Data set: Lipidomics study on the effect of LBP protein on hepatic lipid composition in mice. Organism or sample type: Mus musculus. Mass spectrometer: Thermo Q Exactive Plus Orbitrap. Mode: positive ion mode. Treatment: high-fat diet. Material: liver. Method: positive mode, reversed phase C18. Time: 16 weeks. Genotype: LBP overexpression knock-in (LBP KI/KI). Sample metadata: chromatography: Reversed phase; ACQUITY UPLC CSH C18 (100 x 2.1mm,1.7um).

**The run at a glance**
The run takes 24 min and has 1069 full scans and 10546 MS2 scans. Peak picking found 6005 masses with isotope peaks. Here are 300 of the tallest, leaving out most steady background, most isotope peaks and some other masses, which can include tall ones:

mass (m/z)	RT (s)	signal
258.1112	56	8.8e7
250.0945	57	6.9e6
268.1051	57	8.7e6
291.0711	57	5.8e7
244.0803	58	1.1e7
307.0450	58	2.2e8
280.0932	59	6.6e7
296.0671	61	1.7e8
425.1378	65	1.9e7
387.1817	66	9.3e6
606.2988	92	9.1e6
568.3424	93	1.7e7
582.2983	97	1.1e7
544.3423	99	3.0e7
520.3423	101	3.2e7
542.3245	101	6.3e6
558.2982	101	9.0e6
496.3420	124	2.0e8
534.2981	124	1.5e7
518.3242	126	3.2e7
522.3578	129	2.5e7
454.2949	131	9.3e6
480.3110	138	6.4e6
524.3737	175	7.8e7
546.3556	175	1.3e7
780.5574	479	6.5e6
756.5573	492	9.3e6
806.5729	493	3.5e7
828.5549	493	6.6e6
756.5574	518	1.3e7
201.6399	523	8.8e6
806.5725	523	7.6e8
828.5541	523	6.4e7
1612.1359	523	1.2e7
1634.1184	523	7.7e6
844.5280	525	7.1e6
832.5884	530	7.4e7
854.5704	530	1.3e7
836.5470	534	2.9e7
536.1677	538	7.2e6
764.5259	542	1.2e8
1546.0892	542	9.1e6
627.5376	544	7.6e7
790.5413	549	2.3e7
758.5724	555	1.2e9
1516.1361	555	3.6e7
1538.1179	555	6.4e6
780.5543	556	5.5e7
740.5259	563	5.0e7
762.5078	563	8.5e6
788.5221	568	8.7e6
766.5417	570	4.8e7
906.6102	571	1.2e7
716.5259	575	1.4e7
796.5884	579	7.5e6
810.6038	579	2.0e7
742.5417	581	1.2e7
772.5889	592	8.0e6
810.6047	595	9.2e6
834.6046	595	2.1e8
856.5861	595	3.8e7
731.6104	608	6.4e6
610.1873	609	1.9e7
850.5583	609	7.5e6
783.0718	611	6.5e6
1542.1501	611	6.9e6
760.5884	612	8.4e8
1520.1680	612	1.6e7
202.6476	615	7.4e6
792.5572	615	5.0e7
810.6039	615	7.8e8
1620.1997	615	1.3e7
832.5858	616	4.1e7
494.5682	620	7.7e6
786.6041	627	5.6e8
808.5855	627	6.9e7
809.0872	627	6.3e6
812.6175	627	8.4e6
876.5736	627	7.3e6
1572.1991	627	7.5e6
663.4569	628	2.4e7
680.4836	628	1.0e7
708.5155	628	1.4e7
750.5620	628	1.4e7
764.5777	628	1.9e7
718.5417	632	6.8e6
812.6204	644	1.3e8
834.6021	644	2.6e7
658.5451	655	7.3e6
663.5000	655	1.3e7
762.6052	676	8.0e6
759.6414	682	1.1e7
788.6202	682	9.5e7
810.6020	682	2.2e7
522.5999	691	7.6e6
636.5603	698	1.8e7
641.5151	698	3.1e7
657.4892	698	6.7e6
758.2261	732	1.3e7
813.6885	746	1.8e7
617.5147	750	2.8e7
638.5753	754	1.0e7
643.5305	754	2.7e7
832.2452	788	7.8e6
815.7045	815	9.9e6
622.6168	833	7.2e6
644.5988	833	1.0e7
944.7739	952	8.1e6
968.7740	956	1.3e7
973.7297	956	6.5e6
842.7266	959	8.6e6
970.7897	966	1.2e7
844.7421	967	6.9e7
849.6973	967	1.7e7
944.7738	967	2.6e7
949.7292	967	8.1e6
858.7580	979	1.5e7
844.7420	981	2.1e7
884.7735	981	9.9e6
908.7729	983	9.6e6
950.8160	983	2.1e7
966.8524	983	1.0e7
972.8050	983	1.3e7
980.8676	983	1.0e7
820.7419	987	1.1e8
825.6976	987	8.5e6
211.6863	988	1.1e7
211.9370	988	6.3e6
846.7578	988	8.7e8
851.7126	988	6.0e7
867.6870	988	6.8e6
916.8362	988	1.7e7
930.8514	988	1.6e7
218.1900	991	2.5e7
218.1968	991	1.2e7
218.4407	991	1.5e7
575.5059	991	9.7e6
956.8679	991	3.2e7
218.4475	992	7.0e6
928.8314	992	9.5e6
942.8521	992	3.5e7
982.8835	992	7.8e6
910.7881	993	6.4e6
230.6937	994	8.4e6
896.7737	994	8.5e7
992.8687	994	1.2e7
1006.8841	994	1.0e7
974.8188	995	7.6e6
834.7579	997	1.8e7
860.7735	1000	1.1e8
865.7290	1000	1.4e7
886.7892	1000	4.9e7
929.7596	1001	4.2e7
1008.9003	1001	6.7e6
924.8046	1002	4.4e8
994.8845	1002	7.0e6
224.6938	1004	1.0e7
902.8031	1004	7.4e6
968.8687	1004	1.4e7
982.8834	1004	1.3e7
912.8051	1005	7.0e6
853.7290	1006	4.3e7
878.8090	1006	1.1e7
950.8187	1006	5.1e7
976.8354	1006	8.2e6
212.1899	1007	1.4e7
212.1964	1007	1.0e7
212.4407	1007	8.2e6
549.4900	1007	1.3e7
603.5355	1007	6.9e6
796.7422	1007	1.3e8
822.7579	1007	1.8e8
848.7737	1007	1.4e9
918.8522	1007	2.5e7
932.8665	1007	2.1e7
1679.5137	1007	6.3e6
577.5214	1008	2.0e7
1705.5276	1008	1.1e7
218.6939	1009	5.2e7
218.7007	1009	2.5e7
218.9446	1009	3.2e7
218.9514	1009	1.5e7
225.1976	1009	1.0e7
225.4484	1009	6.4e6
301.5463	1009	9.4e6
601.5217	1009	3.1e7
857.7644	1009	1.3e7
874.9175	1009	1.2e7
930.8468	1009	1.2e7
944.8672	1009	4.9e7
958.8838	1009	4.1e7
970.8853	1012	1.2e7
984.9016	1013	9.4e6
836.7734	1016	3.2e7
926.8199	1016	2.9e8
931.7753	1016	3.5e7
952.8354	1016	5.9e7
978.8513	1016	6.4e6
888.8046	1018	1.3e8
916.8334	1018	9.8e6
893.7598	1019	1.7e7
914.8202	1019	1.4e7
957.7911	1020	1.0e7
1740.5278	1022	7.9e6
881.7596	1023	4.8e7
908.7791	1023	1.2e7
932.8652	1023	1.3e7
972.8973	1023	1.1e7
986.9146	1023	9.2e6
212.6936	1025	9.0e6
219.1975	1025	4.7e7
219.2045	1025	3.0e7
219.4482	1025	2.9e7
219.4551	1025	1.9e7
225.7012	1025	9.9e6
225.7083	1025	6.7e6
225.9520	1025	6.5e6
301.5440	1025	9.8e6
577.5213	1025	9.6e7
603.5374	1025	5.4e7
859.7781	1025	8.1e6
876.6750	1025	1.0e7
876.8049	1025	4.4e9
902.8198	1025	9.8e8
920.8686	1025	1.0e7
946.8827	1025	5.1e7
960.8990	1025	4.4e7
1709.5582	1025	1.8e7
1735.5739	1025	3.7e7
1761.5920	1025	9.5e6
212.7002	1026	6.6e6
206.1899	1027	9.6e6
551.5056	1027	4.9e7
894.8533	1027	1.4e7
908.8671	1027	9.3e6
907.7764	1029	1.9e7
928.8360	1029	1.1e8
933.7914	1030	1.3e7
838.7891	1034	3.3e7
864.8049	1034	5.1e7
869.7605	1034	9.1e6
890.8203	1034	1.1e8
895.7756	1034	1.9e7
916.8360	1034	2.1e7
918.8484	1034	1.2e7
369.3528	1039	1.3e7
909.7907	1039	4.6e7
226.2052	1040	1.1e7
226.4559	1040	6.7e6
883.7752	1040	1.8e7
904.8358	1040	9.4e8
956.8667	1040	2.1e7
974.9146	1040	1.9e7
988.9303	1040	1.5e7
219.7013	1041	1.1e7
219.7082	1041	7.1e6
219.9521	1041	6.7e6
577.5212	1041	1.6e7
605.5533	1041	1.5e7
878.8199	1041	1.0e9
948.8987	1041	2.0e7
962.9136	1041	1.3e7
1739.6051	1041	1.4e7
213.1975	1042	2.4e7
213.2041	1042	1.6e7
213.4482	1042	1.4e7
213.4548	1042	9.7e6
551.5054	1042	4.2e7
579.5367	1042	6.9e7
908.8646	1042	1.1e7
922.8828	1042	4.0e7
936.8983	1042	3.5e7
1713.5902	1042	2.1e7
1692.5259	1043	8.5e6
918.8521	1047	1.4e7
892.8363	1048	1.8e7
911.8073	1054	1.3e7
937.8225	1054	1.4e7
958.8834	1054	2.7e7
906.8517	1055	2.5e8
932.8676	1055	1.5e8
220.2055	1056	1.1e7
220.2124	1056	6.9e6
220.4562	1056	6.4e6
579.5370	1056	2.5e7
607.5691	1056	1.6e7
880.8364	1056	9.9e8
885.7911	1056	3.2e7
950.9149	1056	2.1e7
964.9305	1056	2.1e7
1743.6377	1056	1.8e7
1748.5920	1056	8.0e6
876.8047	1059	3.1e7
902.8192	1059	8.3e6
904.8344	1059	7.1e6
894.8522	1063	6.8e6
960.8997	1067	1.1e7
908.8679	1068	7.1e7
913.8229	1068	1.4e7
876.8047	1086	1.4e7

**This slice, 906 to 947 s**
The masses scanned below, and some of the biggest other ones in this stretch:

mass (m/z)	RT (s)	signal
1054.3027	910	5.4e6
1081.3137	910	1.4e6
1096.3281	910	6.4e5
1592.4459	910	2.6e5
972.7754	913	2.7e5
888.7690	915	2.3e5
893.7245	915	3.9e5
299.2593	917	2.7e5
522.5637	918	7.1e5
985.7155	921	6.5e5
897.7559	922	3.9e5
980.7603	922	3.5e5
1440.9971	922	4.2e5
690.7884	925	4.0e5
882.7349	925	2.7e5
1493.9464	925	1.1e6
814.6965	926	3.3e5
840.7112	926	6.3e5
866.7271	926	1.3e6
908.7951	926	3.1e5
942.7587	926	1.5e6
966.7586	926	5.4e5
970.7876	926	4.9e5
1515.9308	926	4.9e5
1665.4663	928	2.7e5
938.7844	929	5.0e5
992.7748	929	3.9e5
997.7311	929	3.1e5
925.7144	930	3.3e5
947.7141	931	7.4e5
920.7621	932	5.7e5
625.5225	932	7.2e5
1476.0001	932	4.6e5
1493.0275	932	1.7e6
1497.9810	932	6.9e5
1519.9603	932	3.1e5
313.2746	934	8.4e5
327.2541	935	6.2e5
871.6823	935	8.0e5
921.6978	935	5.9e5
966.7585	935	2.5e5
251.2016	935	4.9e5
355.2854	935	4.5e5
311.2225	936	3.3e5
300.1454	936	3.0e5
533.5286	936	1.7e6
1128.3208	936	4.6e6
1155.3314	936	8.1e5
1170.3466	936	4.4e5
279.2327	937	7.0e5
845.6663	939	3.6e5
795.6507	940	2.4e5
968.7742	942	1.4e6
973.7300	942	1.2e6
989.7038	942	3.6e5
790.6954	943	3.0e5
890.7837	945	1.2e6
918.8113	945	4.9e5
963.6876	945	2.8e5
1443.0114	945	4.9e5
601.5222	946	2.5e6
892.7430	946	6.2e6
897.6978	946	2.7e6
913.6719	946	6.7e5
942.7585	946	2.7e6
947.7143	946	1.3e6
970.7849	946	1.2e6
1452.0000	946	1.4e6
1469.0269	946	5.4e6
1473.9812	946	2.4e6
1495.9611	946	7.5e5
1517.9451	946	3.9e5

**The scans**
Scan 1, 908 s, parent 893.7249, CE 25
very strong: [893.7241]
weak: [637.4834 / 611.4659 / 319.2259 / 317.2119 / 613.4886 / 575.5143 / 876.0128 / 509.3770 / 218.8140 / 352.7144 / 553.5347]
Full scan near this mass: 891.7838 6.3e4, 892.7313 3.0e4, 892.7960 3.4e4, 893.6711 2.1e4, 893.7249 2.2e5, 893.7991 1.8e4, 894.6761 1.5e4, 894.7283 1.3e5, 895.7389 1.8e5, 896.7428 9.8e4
Tentative composition C55H98NaO7+.
Peak assignments:
893.7241 C55H98NaO7+ precursor
637.4834 C39H66NaO5+
613.4886 C39H65O5+
553.5347 C37H70NaO+
319.2259 C18H32NaO3+
317.2119 C18H30NaO3+

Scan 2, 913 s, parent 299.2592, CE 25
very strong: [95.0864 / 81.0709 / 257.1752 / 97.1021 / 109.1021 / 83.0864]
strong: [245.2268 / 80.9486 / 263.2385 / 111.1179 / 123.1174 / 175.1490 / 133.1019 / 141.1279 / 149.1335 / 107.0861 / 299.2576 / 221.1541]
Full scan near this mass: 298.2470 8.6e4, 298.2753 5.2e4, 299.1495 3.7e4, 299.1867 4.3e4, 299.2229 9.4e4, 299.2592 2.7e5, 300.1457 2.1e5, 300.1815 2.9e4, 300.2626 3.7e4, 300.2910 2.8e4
C18H35O3+; most likely C18H34O3 as [M+H]+. No structure assigned. Confidence 0.77. The spectrum may be mixed.
Possible structures for C18H34O3 [M+H]+ (probability):
FA 18:1+1O, CCCCCCCCC1OC1CCCCCCCC(=O)O 0.11
10-Oxooctadecanoic acid, CCCCCCCCC(=O)CCCCCCCCC(=O)O 0.05
12-Oxooctadecanoic acid, CCCCCCC(=O)CCCCCCCCCCC(=O)O 0.04
other 0.80
Peak assignments:
299.2576 C18H35O3+ precursor
263.2385 C18H31O+
149.1335 C11H17+
141.1279 C9H17O+
133.1019 C10H13+
123.1174 C9H15+
111.1179 C8H15+
109.1021 C8H13+
107.0861 C8H11+
97.1021 C7H13+
95.0864 C7H11+
83.0864 C6H11+
81.0709 C6H9+

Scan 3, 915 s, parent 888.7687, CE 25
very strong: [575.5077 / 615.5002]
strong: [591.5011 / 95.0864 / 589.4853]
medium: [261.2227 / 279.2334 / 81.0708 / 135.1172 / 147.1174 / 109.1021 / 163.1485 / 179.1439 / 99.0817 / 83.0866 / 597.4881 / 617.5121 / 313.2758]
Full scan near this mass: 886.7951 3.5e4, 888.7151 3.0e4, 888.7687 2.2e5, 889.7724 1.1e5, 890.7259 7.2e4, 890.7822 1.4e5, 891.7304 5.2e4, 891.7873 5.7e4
Tentative composition C55H102NO7+.
Peak assignments:
591.5011 C37H67O5+
589.4853 C37H65O5+
575.5077 C37H67O4+
313.2758 C19H37O3+
279.2334 C18H31O2+
261.2227 C18H29O+
179.1439 C12H19O+
147.1174 C11H15+
135.1172 C10H15+
109.1021 C8H13+
99.0817 C6H11O+
95.0864 C7H11+
83.0866 C6H11+
81.0708 C6H9+

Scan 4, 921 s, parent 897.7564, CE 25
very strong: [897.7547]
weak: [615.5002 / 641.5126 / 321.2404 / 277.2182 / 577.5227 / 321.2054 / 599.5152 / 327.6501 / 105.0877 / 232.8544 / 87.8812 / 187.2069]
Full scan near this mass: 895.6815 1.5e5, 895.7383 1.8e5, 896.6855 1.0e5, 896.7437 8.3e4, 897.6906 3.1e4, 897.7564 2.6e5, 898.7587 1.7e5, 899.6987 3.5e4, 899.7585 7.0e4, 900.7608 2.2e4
Tentative composition C55H102NaO7+. A better scan would help confirm this.

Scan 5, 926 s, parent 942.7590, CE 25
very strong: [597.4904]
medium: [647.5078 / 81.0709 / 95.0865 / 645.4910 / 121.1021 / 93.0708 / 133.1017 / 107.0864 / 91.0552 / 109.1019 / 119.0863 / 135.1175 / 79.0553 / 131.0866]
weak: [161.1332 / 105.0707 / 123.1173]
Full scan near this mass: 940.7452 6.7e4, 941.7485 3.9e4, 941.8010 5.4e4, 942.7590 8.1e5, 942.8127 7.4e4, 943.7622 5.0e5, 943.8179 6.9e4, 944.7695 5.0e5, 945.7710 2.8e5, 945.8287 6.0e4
Lipid: TG 58:11 (C61H96O6, [M+NH4]+).
Peak assignments:
647.5078 C43H67O4+
645.4910 C43H65O4+
597.4904 C39H65O4+
161.1332 C12H17+
135.1175 C10H15+
133.1017 C10H13+
131.0866 C10H11+
123.1173 C9H15+
121.1021 C9H13+
119.0863 C9H11+
109.1019 C8H13+
107.0864 C8H11+
105.0707 C8H9+
95.0865 C7H11+
93.0708 C7H9+
91.0552 C7H7+
81.0709 C6H9+
79.0553 C6H7+

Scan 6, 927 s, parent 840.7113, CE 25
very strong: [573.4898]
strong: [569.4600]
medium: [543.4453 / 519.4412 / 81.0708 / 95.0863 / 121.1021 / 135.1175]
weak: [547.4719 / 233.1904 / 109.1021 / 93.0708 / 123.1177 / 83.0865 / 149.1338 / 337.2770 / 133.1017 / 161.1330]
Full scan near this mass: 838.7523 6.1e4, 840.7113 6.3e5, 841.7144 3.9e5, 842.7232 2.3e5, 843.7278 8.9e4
Lipid: TG 50:6 (C53H90O6, [M+NH4]+).
Peak assignments:
569.4600 C37H61O4+
543.4453 C35H59O4+
337.2770 C21H37O3+
161.1330 C12H17+
149.1338 C11H17+
135.1175 C10H15+
133.1017 C10H13+
123.1177 C9H15+
121.1021 C9H13+
109.1021 C8H13+
95.0863 C7H11+
93.0708 C7H9+
83.0865 C6H11+
81.0708 C6H9+

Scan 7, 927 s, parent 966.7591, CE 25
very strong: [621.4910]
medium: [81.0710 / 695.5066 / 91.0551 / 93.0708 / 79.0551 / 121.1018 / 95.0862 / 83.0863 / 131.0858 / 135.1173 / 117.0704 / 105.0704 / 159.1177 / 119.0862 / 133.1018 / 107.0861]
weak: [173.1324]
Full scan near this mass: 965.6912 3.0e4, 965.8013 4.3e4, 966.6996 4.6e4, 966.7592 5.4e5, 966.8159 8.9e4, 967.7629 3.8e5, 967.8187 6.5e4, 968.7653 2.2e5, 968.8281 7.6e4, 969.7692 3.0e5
C63H100NO6+; most likely C63H96O6 as [M+NH4]+. No structure assigned. Confidence 0.95.
Peak assignments:
695.5066 C47H67O4+
621.4910 C41H65O4+
159.1177 C12H15+
135.1173 C10H15+
133.1018 C10H13+
131.0858 C10H11+
121.1018 C9H13+
119.0862 C9H11+
117.0704 C9H9+
107.0861 C8H11+
105.0704 C8H9+
95.0862 C7H11+
93.0708 C7H9+
91.0551 C7H7+
83.0863 C6H11+
81.0710 C6H9+
79.0551 C6H7+

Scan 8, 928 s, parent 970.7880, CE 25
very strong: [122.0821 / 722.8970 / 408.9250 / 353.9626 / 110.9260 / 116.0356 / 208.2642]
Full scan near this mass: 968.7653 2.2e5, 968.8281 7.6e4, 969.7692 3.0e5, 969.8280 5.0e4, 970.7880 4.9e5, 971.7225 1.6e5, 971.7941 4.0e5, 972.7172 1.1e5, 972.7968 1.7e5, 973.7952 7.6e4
Tentative composition C63H104NO6+. A better scan would help confirm this. Much of the strong signal is not assigned to this ion.

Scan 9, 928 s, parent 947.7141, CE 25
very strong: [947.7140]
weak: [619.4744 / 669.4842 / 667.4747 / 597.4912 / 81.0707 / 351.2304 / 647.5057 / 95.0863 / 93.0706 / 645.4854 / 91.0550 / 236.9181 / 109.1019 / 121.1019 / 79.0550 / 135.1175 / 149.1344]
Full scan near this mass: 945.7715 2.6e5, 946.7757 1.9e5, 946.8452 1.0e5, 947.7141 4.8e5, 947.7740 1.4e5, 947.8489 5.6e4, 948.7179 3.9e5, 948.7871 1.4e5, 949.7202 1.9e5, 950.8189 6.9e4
Tentative composition C61H96NaO6+.
Peak assignments:
947.7140 C61H96NaO6+ precursor
667.4747 C43H64NaO4+
647.5057 C41H68NaO4+
619.4744 C39H64NaO4+
149.1344 C11H17+
135.1175 C10H15+
121.1019 C9H13+
109.1019 C8H13+
95.0863 C7H11+
93.0706 C7H9+
91.0550 C7H7+
81.0707 C6H9+
79.0550 C6H7+

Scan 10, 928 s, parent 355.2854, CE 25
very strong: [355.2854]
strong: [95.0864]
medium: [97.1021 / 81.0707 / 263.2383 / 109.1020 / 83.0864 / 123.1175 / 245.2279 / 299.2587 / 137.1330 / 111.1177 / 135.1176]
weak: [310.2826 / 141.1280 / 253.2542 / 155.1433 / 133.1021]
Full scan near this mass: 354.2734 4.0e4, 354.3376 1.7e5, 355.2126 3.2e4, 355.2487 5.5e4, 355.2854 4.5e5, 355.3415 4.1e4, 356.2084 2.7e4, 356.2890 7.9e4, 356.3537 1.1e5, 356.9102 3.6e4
Ion formula C21H39O4+; adduct and structure open. Confidence 0.99.
Peak assignments:
355.2854 C21H39O4+ precursor
263.2383 C18H31O+
253.2542 C17H33O+
245.2279 C18H29+
141.1280 C9H17O+
137.1330 C10H17+
135.1176 C10H15+
133.1021 C10H13+
123.1175 C9H15+
111.1177 C8H15+
109.1020 C8H13+
97.1021 C7H13+
95.0864 C7H11+
83.0864 C6H11+
81.0707 C6H9+

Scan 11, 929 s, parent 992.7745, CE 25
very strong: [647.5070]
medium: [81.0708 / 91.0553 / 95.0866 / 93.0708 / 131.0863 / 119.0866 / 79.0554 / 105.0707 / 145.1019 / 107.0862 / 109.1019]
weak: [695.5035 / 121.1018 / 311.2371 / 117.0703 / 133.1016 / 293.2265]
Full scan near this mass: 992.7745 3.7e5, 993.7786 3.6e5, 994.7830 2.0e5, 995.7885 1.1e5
C65H102NO6+; most likely C65H98O6 as [M+NH4]+. No structure assigned. Confidence 0.99.
Peak assignments:
647.5070 C43H67O4+
145.1019 C11H13+
133.1016 C10H13+
131.0863 C10H11+
121.1018 C9H13+
119.0866 C9H11+
117.0703 C9H9+
109.1019 C8H13+
107.0862 C8H11+
105.0707 C8H9+
95.0866 C7H11+
93.0708 C7H9+
91.0553 C7H7+
81.0708 C6H9+
79.0554 C6H7+

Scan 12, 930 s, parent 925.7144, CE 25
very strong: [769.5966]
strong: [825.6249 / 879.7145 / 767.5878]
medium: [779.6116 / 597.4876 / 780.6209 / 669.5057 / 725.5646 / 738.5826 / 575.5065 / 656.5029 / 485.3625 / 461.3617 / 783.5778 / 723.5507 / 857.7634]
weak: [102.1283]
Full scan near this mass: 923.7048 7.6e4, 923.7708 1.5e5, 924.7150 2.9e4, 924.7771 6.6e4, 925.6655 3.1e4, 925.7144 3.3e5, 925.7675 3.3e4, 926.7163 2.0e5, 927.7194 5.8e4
Neutral losses: CH2O2 to 879.7145. Low-mass fragments fit 102.1283 C6H16N+.

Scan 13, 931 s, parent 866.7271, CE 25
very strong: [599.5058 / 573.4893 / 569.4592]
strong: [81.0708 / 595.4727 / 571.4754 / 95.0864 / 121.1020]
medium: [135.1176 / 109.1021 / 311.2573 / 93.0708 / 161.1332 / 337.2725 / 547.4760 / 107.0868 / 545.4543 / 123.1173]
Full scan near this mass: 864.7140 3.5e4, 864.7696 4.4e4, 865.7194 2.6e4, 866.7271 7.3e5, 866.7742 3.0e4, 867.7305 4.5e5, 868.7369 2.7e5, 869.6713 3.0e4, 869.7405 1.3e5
Lipid: TG 52:7 (C55H92O6, [M+NH4]+).
Peak assignments:
571.4754 C37H63O4+
569.4592 C37H61O4+
547.4760 C35H63O4+
161.1332 C12H17+
135.1176 C10H15+
123.1173 C9H15+
121.1020 C9H13+
109.1021 C8H13+
107.0868 C8H11+
95.0864 C7H11+
93.0708 C7H9+
81.0708 C6H9+

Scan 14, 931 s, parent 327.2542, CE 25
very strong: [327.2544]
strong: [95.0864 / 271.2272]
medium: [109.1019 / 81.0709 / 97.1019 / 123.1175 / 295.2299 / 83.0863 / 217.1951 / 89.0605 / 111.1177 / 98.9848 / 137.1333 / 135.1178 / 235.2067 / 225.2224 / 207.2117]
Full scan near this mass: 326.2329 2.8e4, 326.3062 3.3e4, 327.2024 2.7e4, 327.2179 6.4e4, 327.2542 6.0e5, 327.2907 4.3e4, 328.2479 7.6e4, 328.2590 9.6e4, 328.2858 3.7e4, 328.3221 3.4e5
Ion formula C19H35O4+; adduct and structure open. Confidence 0.97.
Peak assignments:
327.2544 C19H35O4+ precursor
295.2299 C18H31O3+
235.2067 C16H27O+
225.2224 C15H29O+
207.2117 C15H27+
137.1333 C10H17+
135.1178 C10H15+
123.1175 C9H15+
111.1177 C8H15+
109.1019 C8H13+
97.1019 C7H13+
95.0864 C7H11+
83.0863 C6H11+
81.0709 C6H9+

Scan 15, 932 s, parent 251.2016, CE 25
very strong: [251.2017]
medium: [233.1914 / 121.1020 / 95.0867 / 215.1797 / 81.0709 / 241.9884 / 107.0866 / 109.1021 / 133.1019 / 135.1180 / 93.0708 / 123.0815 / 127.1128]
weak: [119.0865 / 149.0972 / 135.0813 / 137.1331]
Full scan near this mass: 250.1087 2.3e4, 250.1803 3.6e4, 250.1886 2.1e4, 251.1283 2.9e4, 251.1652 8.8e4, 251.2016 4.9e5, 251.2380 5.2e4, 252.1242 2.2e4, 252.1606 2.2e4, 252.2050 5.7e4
Ion formula C16H27O2+; adduct and structure open. Confidence 1.00.
Peak assignments:
251.2017 C16H27O2+ precursor
233.1914 C16H25O+
149.0972 C10H13O+
137.1331 C10H17+
135.1180 C10H15+
135.0813 C9H11O+
133.1019 C10H13+
127.1128 C8H15O+
123.0815 C8H11O+
121.1020 C9H13+
119.0865 C9H11+
109.1021 C8H13+
107.0866 C8H11+
95.0867 C7H11+
93.0708 C7H9+
81.0709 C6H9+

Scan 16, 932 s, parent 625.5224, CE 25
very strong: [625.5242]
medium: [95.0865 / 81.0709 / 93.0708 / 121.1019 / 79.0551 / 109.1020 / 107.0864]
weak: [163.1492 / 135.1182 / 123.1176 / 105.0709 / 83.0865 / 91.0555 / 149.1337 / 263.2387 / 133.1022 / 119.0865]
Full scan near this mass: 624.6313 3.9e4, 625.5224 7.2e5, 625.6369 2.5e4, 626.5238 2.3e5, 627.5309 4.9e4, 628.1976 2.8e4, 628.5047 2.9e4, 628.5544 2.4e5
Ion formula C41H69O4+; adduct and structure open. Confidence 0.94.
Peak assignments:
625.5242 C41H69O4+ precursor
263.2387 C18H31O+
163.1492 C12H19+
149.1337 C11H17+
135.1182 C10H15+
133.1022 C10H13+
123.1176 C9H15+
121.1019 C9H13+
119.0865 C9H11+
109.1020 C8H13+
107.0864 C8H11+
105.0709 C8H9+
95.0865 C7H11+
93.0708 C7H9+
91.0555 C7H7+
83.0865 C6H11+
81.0709 C6H9+
79.0551 C6H7+

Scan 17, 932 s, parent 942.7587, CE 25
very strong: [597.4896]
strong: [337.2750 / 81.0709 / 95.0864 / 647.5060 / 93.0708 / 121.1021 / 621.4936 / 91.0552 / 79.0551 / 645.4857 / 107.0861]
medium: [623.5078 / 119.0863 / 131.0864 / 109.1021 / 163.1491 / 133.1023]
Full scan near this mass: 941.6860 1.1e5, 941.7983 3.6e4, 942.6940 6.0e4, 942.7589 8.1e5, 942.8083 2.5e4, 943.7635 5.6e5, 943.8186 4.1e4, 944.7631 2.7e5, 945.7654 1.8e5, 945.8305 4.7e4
triacylglycerol; TG 58:11; C61H96O6; [M+NH4]+.
Peak assignments:
623.5078 C41H67O4+
621.4936 C41H65O4+
163.1491 C12H19+
133.1023 C10H13+
131.0864 C10H11+
121.1021 C9H13+
119.0863 C9H11+
109.1021 C8H13+
107.0861 C8H11+
95.0864 C7H11+
93.0708 C7H9+
91.0552 C7H7+
81.0709 C6H9+
79.0551 C6H7+

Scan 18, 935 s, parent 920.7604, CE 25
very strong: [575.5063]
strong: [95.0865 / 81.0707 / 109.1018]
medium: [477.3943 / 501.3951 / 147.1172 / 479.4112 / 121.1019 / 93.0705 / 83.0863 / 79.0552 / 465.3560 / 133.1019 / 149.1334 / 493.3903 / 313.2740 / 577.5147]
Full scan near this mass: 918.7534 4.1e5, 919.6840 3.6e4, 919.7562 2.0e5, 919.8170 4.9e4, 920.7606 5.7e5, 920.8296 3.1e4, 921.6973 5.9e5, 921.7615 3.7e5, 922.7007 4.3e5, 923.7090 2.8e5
Low-mass fragments fit 149.1334 C11H17+, 133.1019 C10H13+, 121.1019 C9H13+, 109.1018 C8H13+, 95.0865 C7H11+, 93.0705 C7H9+, 83.0863 C6H11+, 81.0707 C6H9+, 79.0552 C6H7+.

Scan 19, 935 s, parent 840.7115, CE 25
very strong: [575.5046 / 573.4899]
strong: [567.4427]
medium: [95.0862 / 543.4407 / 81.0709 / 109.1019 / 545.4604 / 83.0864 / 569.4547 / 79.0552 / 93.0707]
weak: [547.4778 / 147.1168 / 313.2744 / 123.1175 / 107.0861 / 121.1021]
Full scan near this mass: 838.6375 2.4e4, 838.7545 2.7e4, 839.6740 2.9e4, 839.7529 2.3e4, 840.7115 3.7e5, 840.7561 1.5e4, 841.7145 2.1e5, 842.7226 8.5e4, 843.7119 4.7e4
Lipid: TG 50:6 (C53H90O6, [M+NH4]+).
Peak assignments:
547.4778 C35H63O4+
545.4604 C35H61O4+
123.1175 C9H15+
121.1021 C9H13+
109.1019 C8H13+
107.0861 C8H11+
95.0862 C7H11+
93.0707 C7H9+
83.0864 C6H11+
81.0709 C6H9+
79.0552 C6H7+

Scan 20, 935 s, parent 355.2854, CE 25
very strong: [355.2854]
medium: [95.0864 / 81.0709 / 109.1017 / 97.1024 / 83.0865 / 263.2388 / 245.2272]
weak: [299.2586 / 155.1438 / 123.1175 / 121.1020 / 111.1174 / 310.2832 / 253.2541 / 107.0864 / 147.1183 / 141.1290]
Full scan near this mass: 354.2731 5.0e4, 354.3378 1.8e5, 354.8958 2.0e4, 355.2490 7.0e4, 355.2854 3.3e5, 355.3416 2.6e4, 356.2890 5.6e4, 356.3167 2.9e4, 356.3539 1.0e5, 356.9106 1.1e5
Ion formula C21H39O4+; adduct and structure open. Confidence 1.00.
Peak assignments:
355.2854 C21H39O4+ precursor
263.2388 C18H31O+
253.2541 C17H33O+
155.1438 C10H19O+
147.1183 C11H15+
141.1290 C9H17O+
123.1175 C9H15+
121.1020 C9H13+
111.1174 C8H15+
109.1017 C8H13+
107.0864 C8H11+
97.1024 C7H13+
95.0864 C7H11+
83.0865 C6H11+
81.0709 C6H9+

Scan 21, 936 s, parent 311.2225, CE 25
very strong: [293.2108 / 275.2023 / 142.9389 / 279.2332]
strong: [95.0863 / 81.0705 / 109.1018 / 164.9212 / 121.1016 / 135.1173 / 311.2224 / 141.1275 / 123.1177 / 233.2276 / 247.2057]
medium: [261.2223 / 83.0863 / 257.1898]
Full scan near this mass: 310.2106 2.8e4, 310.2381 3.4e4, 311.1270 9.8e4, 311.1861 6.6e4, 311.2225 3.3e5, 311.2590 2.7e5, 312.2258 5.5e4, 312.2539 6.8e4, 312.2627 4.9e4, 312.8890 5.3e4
Ion formula C18H31O4+; adduct and structure open. Confidence 0.98. The spectrum may be mixed.
Peak assignments:
311.2224 C18H31O4+ precursor
275.2023 C18H27O2+
233.2276 C17H29+
135.1173 C10H15+
123.1177 C9H15+
121.1016 C9H13+
109.1018 C8H13+
95.0863 C7H11+
83.0863 C6H11+
81.0705 C6H9+

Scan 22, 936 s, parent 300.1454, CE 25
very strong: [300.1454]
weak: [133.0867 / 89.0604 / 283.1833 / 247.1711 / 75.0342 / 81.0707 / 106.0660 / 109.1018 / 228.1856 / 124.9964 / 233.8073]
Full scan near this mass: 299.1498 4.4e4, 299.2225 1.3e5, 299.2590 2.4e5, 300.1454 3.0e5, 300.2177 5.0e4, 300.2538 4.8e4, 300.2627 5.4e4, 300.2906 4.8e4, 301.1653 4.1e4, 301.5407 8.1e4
Tentative composition C14H22NO6+. This spectrum alone may not be enough to confirm it. Confidence 0.77.
Peak assignments:
300.1454 C14H22NO6+ precursor
133.0867 C6H13O3+
109.1018 C8H13+
106.0660 C7H8N+
89.0604 C4H9O2+
81.0707 C6H9+

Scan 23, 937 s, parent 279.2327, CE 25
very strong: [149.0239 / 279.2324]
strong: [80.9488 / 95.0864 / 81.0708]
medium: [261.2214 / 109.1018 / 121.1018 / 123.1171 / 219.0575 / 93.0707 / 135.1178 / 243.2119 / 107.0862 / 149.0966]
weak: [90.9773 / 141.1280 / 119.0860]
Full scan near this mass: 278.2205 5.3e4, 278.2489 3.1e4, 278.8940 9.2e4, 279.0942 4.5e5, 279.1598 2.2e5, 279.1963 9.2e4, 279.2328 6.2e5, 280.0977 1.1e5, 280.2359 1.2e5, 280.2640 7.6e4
Ion formula C18H31O2+; adduct and structure open. Confidence 1.00. The spectrum may be mixed.
Peak assignments:
279.2324 C18H31O2+ precursor
243.2119 C18H27+
149.0966 C10H13O+
141.1280 C9H17O+
135.1178 C10H15+
123.1171 C9H15+
121.1018 C9H13+
119.0860 C9H11+
109.1018 C8H13+
107.0862 C8H11+
95.0864 C7H11+
93.0707 C7H9+
81.0708 C6H9+

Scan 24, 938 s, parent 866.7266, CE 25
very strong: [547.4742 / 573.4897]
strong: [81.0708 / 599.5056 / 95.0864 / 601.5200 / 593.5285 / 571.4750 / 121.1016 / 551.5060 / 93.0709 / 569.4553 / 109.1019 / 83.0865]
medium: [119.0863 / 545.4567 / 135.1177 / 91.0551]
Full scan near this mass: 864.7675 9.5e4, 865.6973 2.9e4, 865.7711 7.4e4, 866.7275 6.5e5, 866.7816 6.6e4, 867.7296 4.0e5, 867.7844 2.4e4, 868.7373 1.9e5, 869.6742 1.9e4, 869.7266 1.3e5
Lipid: TG 52:7 (C55H92O6, [M+NH4]+).
Peak assignments:
571.4750 C37H63O4+
551.5060 C35H67O4+
135.1177 C10H15+
121.1016 C9H13+
119.0863 C9H11+
109.1019 C8H13+
95.0864 C7H11+
93.0709 C7H9+
91.0551 C7H7+
83.0865 C6H11+
81.0708 C6H9+

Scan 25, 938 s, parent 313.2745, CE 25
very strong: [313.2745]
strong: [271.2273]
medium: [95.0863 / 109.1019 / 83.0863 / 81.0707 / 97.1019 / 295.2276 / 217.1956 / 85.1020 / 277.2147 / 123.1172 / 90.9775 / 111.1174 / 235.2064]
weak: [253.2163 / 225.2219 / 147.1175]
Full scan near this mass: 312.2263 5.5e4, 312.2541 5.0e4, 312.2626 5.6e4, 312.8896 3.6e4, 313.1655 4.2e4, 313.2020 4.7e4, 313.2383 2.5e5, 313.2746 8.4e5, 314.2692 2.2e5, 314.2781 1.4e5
Ion formula C19H37O3+; adduct and structure open. Possibly formed in the source. Confidence 0.99.
Peak assignments:
313.2745 C19H37O3+ precursor
147.1175 C11H15+
123.1172 C9H15+
111.1174 C8H15+
109.1019 C8H13+
97.1019 C7H13+
95.0863 C7H11+
85.1020 C6H13+
83.0863 C6H11+
81.0707 C6H9+

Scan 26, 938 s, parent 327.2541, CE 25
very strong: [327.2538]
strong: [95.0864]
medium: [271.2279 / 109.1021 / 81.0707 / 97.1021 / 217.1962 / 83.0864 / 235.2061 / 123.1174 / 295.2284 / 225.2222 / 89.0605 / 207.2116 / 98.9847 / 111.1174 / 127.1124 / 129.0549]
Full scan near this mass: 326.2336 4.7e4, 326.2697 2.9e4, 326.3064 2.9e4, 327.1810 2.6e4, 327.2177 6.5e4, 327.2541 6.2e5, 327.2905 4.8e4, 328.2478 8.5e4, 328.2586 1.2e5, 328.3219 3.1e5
Ion formula C19H35O4+; adduct and structure open. Confidence 0.97.
Peak assignments:
327.2538 C19H35O4+ precursor
295.2284 C18H31O3+
225.2222 C15H29O+
217.1962 C16H25+
207.2116 C15H27+
129.0549 C6H9O3+
127.1124 C8H15O+
123.1174 C9H15+
111.1174 C8H15+
109.1021 C8H13+
97.1021 C7H13+
95.0864 C7H11+
83.0864 C6H11+
81.0707 C6H9+

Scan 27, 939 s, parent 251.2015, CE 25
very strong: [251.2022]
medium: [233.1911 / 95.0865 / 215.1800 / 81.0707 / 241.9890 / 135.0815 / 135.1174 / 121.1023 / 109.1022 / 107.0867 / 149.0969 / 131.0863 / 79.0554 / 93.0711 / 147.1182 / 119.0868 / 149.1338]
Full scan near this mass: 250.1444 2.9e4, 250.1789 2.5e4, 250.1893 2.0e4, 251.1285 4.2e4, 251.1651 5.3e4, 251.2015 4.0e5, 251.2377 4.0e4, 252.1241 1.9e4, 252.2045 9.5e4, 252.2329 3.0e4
Ion formula C16H27O2+; adduct and structure open. Confidence 1.00.
Peak assignments:
251.2022 C16H27O2+ precursor
233.1911 C16H25O+
149.1338 C11H17+
149.0969 C10H13O+
147.1182 C11H15+
135.1174 C10H15+
135.0815 C9H11O+
131.0863 C10H11+
121.1023 C9H13+
119.0868 C9H11+
109.1022 C8H13+
107.0867 C8H11+
95.0865 C7H11+
93.0711 C7H9+
81.0707 C6H9+
79.0554 C6H7+

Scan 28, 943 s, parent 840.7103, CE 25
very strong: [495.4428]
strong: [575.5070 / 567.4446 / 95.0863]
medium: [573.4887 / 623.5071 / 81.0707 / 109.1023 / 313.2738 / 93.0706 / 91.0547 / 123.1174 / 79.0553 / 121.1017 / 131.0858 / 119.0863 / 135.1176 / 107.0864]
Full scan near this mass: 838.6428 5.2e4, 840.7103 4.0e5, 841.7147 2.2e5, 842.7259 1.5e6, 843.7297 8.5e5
[M+NH4]+ of TG 50:6, C53H90O6 (rule-based lipid annotation).
Peak assignments:
623.5071 C41H67O4+
575.5070 C37H67O4+
567.4446 C37H59O4+
135.1176 C10H15+
131.0858 C10H11+
123.1174 C9H15+
121.1017 C9H13+
119.0863 C9H11+
109.1023 C8H13+
107.0864 C8H11+
95.0863 C7H11+
93.0706 C7H9+
91.0547 C7H7+
81.0707 C6H9+
79.0553 C6H7+

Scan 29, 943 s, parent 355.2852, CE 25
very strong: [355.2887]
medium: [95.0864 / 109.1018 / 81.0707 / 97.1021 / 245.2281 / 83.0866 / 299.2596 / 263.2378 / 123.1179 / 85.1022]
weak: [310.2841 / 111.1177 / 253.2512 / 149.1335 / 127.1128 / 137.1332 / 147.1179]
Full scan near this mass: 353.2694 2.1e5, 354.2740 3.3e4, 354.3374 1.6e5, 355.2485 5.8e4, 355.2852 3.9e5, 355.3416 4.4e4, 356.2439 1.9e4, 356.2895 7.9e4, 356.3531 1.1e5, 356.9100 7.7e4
Ion formula C21H39O4+; adduct and structure open. Confidence 0.99.
Peak assignments:
355.2887 C21H39O4+ precursor
299.2596 C18H35O3+
245.2281 C18H29+
149.1335 C11H17+
147.1179 C11H15+
137.1332 C10H17+
127.1128 C8H15O+
123.1179 C9H15+
111.1177 C8H15+
109.1018 C8H13+
97.1021 C7H13+
95.0864 C7H11+
85.1022 C6H13+
83.0866 C6H11+
81.0707 C6H9+

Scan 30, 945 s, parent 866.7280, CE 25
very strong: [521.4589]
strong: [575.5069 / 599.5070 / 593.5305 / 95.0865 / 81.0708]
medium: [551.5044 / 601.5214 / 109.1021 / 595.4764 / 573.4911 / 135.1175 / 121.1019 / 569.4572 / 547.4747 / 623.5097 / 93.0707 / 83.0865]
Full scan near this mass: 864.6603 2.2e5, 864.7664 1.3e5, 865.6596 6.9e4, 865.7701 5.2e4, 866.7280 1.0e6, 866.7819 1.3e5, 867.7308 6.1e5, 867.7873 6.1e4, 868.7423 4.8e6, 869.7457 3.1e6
[M+NH4]+ of TG 52:7, C55H92O6 (rule-based lipid annotation).
Peak assignments:
623.5097 C41H67O4+
599.5070 C39H67O4+
595.4764 C39H63O4+
575.5069 C37H67O4+
573.4911 C37H65O4+
547.4747 C35H63O4+
521.4589 C33H61O4+
135.1175 C10H15+
121.1019 C9H13+
109.1021 C8H13+
95.0865 C7H11+
93.0707 C7H9+
83.0865 C6H11+
81.0708 C6H9+

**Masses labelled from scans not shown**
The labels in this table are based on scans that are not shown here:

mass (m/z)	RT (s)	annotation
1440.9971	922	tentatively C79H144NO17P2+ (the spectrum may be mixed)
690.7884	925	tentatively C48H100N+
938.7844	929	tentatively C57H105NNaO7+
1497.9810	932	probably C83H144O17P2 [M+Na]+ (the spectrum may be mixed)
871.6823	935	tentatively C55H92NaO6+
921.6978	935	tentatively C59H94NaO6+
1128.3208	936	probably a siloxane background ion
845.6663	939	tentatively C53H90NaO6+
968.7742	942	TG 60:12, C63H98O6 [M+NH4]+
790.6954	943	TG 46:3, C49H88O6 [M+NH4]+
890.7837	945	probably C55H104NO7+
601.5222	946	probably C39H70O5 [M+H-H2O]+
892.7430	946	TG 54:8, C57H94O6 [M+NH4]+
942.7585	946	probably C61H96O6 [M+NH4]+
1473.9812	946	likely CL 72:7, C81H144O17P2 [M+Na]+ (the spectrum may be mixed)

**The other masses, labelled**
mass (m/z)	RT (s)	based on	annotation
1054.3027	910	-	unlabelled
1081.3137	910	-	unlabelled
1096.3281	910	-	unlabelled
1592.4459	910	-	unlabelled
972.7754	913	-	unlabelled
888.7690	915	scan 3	tentatively C55H102NO7+
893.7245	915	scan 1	tentatively C55H98NaO7+
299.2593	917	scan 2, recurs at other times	probably C18H34O3 [M+H]+ (the spectrum may be mixed) (perhaps background, or a peak's tail)
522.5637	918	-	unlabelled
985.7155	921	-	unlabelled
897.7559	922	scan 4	tentatively C55H102NaO7+
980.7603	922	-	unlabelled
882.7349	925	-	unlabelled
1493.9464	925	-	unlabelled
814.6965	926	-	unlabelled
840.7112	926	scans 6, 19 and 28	TG 50:6, C53H90O6 [M+NH4]+
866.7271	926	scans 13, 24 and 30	TG 52:7, C55H92O6 [M+NH4]+
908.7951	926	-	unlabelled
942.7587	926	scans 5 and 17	TG 58:11, C61H96O6 [M+NH4]+
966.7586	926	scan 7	probably C63H96O6 [M+NH4]+
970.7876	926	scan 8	tentatively C63H104NO6+ (the spectrum may be mixed)
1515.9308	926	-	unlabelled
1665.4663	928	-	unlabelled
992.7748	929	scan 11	probably C65H98O6 [M+NH4]+
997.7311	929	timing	probably [M+Na]+ of the molecule that gives 992.7748 (C65H98O6)
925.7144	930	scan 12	unlabelled
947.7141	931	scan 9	tentatively C61H96NaO6+
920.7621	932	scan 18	unlabelled
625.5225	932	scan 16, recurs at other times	C41H69O4+ (perhaps background, or a peak's tail)
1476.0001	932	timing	probably [M+H]+ of the molecule that gives 1497.9810 (C83H144O17P2)
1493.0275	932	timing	probably [M+NH4]+ of the molecule that gives 1497.9810 (C83H144O17P2)
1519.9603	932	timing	probably [M+2Na-H]+ of the molecule that gives 1497.9810 (C83H144O17P2)
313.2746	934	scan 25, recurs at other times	C19H37O3+ (perhaps background, or a peak's tail)
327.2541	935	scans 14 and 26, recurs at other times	C19H35O4+ (perhaps background, or a peak's tail)
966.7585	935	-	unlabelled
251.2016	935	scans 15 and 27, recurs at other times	C16H27O2+ (perhaps background, or a peak's tail)
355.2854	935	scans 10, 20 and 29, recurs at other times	C21H39O4+ (perhaps background, or a peak's tail)
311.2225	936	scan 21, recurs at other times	C18H31O4+ (the spectrum may be mixed) (perhaps background, or a peak's tail)
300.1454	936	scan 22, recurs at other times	tentatively C14H22NO6+ (perhaps background, or a peak's tail)
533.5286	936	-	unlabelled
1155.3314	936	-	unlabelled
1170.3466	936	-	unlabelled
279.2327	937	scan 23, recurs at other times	C18H31O2+ (the spectrum may be mixed) (perhaps background, or a peak's tail)
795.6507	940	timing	probably [M+Na]+ of the molecule that gives 790.6954 (TG 46:3)
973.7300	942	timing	probably [M+Na]+ of the molecule that gives 968.7742 (TG 60:12)
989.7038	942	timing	probably [M+K]+ of the molecule that gives 968.7742 (TG 60:12)
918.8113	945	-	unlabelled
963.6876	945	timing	probably [M+K]+ of the molecule that gives 942.7585 (C61H96O6)
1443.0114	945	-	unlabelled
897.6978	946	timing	probably [M+Na]+ of the molecule that gives 892.7430 (TG 54:8)
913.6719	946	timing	probably [M+K]+ of the molecule that gives 892.7430 (TG 54:8)
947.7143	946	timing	probably [M+Na]+ of the molecule that gives 942.7585 (C61H96O6)
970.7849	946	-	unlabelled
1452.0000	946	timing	probably [M+H]+ of the molecule that gives 1473.9812 (likely CL 72:7)
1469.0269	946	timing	probably [M+NH4]+ of the molecule that gives 1473.9812 (likely CL 72:7)
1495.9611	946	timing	probably [M+2Na-H]+ of the molecule that gives 1473.9812 (likely CL 72:7)
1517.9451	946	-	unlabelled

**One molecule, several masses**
- At 929 s, 2 masses probably come from one molecule, C65H98O6: 992.7748 [M+NH4]+ and 997.7311 [M+Na]+.
- At 932 s, 4 masses probably come from one molecule, C83H144O17P2: 1497.9810 [M+Na]+, 1476.0001 [M+H]+, 1493.0275 [M+NH4]+ and 1519.9603 [M+2Na-H]+.
- At 942 s, 3 masses probably come from one molecule, TG 60:12 (C63H98O6): 968.7742 [M+NH4]+, 973.7300 [M+Na]+ and 989.7038 [M+K]+.
- At 943 s, 2 masses probably come from one molecule, TG 46:3 (C49H88O6): 790.6954 [M+NH4]+ and 795.6507 [M+Na]+.
- At 946 s, 3 masses probably come from one molecule, TG 54:8 (C57H94O6): 892.7430 [M+NH4]+, 897.6978 [M+Na]+ and 913.6719 [M+K]+.
- At 946 s, 4 masses probably come from one molecule, likely CL 72:7 (C81H144O17P2): 1473.9812 [M+Na]+, 1452.0000 [M+H]+, 1469.0269 [M+NH4]+ and 1495.9611 [M+2Na-H]+.
- At 946 s, 3 masses probably come from one molecule, C61H96O6: 942.7585 [M+NH4]+, 947.7143 [M+Na]+ and 963.6876 [M+K]+.